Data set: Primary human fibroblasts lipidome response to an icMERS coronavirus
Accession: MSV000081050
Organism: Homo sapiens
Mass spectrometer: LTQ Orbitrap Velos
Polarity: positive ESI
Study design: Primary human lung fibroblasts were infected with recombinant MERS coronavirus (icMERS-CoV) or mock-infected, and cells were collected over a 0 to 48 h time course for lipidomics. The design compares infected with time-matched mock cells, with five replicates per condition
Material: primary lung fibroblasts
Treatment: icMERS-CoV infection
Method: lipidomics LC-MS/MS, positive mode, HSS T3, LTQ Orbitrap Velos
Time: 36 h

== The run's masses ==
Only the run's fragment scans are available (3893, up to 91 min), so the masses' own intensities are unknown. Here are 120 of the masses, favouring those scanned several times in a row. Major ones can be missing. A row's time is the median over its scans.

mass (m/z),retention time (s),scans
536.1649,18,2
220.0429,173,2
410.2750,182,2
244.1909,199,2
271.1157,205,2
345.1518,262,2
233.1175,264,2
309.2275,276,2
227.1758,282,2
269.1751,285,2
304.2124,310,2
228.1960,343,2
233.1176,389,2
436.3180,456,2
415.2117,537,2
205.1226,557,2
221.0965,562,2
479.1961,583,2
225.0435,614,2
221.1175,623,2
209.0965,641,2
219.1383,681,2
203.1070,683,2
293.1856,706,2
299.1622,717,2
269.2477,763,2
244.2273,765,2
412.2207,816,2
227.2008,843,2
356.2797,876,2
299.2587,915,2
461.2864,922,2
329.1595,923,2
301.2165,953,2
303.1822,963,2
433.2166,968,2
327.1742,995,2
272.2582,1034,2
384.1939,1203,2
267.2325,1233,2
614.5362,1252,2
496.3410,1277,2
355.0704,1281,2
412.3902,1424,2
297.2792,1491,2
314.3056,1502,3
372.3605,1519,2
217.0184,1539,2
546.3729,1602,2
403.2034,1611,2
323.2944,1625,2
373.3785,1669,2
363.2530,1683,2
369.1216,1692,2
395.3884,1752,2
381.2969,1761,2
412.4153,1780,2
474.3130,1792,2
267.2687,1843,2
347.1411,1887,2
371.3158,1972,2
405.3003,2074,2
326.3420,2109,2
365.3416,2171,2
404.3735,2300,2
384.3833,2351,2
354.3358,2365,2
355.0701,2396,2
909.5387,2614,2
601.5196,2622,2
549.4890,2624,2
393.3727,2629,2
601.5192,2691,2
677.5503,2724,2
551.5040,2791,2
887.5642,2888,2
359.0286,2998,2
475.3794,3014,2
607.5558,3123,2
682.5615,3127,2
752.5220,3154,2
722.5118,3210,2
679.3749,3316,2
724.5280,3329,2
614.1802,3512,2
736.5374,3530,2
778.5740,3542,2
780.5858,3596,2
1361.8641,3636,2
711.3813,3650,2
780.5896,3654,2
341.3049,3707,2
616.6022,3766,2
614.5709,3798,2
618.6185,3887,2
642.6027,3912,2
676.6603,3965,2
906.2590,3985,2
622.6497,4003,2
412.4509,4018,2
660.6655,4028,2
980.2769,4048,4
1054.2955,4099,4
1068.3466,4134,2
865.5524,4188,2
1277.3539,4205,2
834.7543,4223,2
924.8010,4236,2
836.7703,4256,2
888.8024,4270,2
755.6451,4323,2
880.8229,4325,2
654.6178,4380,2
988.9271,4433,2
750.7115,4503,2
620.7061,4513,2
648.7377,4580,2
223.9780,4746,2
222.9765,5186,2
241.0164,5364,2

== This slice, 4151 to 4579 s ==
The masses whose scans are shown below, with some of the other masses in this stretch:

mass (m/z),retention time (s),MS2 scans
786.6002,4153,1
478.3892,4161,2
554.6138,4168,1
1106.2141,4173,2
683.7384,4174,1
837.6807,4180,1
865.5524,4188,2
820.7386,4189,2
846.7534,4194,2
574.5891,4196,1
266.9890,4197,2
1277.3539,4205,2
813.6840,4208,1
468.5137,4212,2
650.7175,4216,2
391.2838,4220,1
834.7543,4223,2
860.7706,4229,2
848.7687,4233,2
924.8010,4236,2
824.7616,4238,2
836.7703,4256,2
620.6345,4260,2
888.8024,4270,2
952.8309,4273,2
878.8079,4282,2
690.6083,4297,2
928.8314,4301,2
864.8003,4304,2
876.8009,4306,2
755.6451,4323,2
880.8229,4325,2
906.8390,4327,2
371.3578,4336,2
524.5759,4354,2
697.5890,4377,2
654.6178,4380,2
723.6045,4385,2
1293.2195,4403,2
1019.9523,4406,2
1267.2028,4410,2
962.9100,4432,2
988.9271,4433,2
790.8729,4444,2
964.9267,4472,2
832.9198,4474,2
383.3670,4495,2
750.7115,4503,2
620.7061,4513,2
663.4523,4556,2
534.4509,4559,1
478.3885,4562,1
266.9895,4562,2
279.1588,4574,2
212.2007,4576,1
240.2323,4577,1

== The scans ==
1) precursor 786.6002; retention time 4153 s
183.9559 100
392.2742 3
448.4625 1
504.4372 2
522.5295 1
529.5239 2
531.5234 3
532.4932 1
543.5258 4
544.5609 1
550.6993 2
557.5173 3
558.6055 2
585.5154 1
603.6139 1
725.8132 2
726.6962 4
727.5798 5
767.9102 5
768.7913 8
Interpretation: Ion formula probably C44H85NO8P+. Estimated probability 0.51.

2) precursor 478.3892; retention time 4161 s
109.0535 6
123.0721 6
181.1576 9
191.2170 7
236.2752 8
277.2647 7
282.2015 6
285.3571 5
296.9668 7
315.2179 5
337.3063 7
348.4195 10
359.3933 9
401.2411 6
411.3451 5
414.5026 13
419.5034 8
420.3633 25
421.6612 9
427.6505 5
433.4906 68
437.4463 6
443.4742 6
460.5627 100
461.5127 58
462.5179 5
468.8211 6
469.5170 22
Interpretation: Ion formula probably C29H52NO4+. This scan alone may not settle the call. Some main peaks are unassigned, so the spectrum may be mixed.

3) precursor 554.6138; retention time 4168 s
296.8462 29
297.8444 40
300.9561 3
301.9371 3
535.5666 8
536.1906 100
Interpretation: Reads as inorganic or metal-containing ion. Estimated probability 0.65.

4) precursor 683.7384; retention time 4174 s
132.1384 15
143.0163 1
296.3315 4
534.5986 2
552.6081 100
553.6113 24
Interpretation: Reads as inorganic or metal-containing ion. Estimated probability 0.80.

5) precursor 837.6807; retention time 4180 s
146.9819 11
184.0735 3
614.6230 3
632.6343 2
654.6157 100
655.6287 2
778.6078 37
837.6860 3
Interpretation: Probably SM 42:1;O2, C47H95N2O6P, as [M+Na]+. Estimated probability 0.83.
Peaks: 146.9819 = C2H5NaO4P+; 778.6078 = C44H86NNaO6P+ loss of C3H9N; 837.6860 = precursor

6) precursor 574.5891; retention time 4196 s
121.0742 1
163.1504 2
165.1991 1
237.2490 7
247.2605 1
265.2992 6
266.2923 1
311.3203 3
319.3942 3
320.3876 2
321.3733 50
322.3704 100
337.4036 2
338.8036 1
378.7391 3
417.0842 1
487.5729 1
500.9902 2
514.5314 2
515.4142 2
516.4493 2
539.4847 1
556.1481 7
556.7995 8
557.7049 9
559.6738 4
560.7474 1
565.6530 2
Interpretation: Ion formula probably C37H77NNaO+. This ion alone may not settle the call.

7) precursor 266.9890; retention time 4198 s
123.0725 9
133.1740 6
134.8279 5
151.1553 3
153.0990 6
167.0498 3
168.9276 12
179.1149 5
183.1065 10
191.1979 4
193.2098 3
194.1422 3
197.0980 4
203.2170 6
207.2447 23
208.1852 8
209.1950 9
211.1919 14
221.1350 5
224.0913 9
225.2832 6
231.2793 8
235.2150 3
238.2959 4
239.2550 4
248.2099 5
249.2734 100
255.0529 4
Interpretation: Reads as inorganic or metal-containing ion. This scan alone may not settle the call. Estimated probability 0.78.

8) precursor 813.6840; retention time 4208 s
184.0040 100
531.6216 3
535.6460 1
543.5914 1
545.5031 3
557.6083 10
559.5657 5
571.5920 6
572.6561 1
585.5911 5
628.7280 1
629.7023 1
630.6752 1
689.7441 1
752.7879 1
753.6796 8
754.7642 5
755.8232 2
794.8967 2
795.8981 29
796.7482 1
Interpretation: Probably SM 42:2;O2, C47H93N2O6P, as [M+H]+. This scan alone may not settle the call. Estimated probability 0.76.
Peaks: 184.0040 = C6H5N2O3P+•; 585.5911 = C36H77N2O3+

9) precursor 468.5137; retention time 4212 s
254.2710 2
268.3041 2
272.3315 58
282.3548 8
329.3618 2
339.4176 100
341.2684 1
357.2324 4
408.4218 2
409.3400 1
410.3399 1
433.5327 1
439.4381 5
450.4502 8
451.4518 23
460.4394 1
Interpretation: The ion is C31H66NO+. This scan alone may not settle the call. Some main peaks are unassigned, so the spectrum may be mixed.

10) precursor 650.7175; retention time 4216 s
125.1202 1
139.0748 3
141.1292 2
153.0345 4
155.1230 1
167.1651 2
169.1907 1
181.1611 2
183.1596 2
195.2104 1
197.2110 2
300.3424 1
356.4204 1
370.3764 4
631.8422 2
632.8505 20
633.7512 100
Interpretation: Reads as inorganic or metal-containing ion. This scan alone may not settle the call. Estimated probability 0.78.

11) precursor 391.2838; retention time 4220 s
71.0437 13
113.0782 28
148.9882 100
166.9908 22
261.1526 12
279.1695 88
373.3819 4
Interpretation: Ion formula probably C24H39O4+. This scan alone may not settle the call. Some main peaks are unassigned, so the spectrum may be mixed.

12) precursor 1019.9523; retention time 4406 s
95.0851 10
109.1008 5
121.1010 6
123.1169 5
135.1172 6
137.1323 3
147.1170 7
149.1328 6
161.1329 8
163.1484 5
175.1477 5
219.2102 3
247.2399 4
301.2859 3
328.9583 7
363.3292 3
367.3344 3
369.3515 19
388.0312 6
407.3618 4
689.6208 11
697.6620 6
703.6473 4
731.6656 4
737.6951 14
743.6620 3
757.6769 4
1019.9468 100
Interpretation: Fragments with one fitting formula: 163.1484 C12H19+, 161.1329 C12H17+, 149.1328 C11H17+, 147.1170 C11H15+, 137.1323 C10H17+, 135.1172 C10H15+, 123.1169 C9H15+, 121.1010 C9H13+, 109.1008 C8H13+, 95.0851 C7H11+.

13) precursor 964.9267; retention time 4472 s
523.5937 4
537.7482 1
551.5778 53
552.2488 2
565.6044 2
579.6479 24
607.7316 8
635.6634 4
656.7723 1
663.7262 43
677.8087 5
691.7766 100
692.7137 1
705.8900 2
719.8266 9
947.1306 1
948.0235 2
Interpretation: Ion formula probably C61H122NO6+.

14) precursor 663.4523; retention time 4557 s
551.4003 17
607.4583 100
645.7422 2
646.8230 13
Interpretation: The ion is C42H64O4P+. This scan alone may not settle the call.

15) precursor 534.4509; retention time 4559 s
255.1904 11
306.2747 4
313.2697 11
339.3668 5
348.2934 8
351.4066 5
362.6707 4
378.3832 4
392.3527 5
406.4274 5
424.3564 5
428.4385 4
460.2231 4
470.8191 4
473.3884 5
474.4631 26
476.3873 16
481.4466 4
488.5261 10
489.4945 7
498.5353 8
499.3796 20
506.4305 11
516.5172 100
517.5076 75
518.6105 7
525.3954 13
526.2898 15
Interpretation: Ion formula probably C33H60NO4+. This scan alone may not settle the call.

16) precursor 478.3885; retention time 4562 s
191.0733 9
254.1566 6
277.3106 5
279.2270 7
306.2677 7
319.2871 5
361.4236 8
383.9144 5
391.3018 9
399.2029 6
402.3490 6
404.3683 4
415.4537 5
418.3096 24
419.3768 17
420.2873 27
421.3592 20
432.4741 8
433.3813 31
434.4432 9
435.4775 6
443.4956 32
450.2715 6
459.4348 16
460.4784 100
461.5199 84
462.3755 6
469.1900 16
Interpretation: Ion formula probably C29H52NO4+. Some main peaks are unassigned, so the spectrum may be mixed.

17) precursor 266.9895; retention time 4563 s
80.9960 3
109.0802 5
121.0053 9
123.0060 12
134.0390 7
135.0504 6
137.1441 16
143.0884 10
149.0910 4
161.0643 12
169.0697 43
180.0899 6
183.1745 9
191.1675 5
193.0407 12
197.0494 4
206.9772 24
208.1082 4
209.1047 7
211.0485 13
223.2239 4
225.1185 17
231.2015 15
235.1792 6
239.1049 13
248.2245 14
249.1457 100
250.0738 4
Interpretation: Reads as inorganic or metal-containing ion. This scan alone may not settle the call. Estimated probability 0.78.

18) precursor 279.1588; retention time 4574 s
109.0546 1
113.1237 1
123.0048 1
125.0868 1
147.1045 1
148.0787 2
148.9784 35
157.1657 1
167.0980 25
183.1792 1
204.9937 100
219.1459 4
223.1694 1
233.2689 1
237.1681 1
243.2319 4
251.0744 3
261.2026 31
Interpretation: The ion is C16H23O4+. This scan alone may not settle the call. Some main peaks are unassigned, so the spectrum may be mixed.

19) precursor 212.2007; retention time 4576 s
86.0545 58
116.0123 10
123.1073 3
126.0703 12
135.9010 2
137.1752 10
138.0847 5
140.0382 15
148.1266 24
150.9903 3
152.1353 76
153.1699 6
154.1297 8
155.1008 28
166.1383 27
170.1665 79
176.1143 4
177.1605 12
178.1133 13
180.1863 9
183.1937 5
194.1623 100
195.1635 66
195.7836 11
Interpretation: Ion formula probably C13H26NO+. This scan alone may not settle the call. Some main peaks are unassigned, so the spectrum may be mixed.

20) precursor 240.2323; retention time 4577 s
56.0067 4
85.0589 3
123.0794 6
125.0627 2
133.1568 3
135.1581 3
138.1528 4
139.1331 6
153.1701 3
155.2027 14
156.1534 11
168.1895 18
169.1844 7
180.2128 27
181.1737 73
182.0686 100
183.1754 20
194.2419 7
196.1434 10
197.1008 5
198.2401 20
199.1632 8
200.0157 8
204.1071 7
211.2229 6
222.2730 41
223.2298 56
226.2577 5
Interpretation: Ion formula probably C15H30NO+. Some main peaks are unassigned, so the spectrum may be mixed.

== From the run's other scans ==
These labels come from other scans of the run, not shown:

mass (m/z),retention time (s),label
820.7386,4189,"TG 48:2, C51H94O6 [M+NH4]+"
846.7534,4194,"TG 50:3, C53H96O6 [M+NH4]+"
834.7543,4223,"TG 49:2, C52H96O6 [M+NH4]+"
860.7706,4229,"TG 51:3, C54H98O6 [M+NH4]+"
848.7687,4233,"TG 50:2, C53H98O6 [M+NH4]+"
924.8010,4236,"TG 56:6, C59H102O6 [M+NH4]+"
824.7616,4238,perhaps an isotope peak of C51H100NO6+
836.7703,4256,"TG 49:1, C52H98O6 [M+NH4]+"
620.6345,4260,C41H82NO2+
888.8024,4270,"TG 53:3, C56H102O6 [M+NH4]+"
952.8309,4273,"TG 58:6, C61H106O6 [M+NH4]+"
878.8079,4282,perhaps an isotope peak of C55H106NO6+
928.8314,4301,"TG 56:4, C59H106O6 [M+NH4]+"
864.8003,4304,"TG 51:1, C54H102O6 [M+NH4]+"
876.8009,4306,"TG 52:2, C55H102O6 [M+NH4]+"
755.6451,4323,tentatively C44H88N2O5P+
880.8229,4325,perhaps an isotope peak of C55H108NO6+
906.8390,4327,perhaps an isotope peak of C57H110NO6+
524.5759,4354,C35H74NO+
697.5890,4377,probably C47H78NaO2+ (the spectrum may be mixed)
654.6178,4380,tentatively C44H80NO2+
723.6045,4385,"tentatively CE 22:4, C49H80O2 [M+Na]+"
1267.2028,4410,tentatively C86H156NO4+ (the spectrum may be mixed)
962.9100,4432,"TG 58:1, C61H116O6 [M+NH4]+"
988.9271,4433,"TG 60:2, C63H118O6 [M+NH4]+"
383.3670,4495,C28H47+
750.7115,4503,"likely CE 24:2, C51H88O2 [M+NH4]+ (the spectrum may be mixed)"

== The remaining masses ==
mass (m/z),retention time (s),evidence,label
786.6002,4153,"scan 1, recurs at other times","tentatively C44H85NO8P+ (perhaps background, or a peak's tail)"
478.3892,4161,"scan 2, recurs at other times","tentatively C29H52NO4+ (the spectrum may be mixed) (perhaps background, or a peak's tail)"
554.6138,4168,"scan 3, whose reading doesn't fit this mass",unknown
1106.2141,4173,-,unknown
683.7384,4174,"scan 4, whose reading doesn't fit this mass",unknown
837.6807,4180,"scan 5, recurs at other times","likely SM 42:1;O2, C47H95N2O6P [M+Na]+ (perhaps background, or a peak's tail)"
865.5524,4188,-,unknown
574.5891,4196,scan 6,tentatively C37H77NNaO+
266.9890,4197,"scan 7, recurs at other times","probably an inorganic or metal-containing ion (perhaps background, or a peak's tail)"
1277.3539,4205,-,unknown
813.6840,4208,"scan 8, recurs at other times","likely SM 42:2;O2, C47H93N2O6P [M+H]+ (perhaps background, or a peak's tail)"
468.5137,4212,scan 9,probably C31H66NO+ (the spectrum may be mixed)
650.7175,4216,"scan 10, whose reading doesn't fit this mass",unknown
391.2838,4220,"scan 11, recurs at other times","tentatively C24H39O4+ (the spectrum may be mixed) (perhaps background, or a peak's tail)"
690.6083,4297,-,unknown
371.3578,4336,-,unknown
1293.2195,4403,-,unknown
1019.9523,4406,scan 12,unknown
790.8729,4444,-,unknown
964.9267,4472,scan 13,tentatively C61H122NO6+
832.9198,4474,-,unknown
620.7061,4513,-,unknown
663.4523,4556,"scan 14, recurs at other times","probably C42H64O4P+ (perhaps background, or a peak's tail)"
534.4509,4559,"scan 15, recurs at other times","tentatively C33H60NO4+ (perhaps background, or a peak's tail)"
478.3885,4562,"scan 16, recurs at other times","tentatively C29H52NO4+ (the spectrum may be mixed) (perhaps background, or a peak's tail)"
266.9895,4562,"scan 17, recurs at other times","probably an inorganic or metal-containing ion (perhaps background, or a peak's tail)"
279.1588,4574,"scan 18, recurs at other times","probably C16H23O4+ (the spectrum may be mixed) (perhaps background, or a peak's tail)"
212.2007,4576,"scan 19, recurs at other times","tentatively C13H26NO+ (the spectrum may be mixed) (perhaps background, or a peak's tail)"
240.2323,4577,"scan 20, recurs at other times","tentatively C15H30NO+ (the spectrum may be mixed) (perhaps background, or a peak's tail)"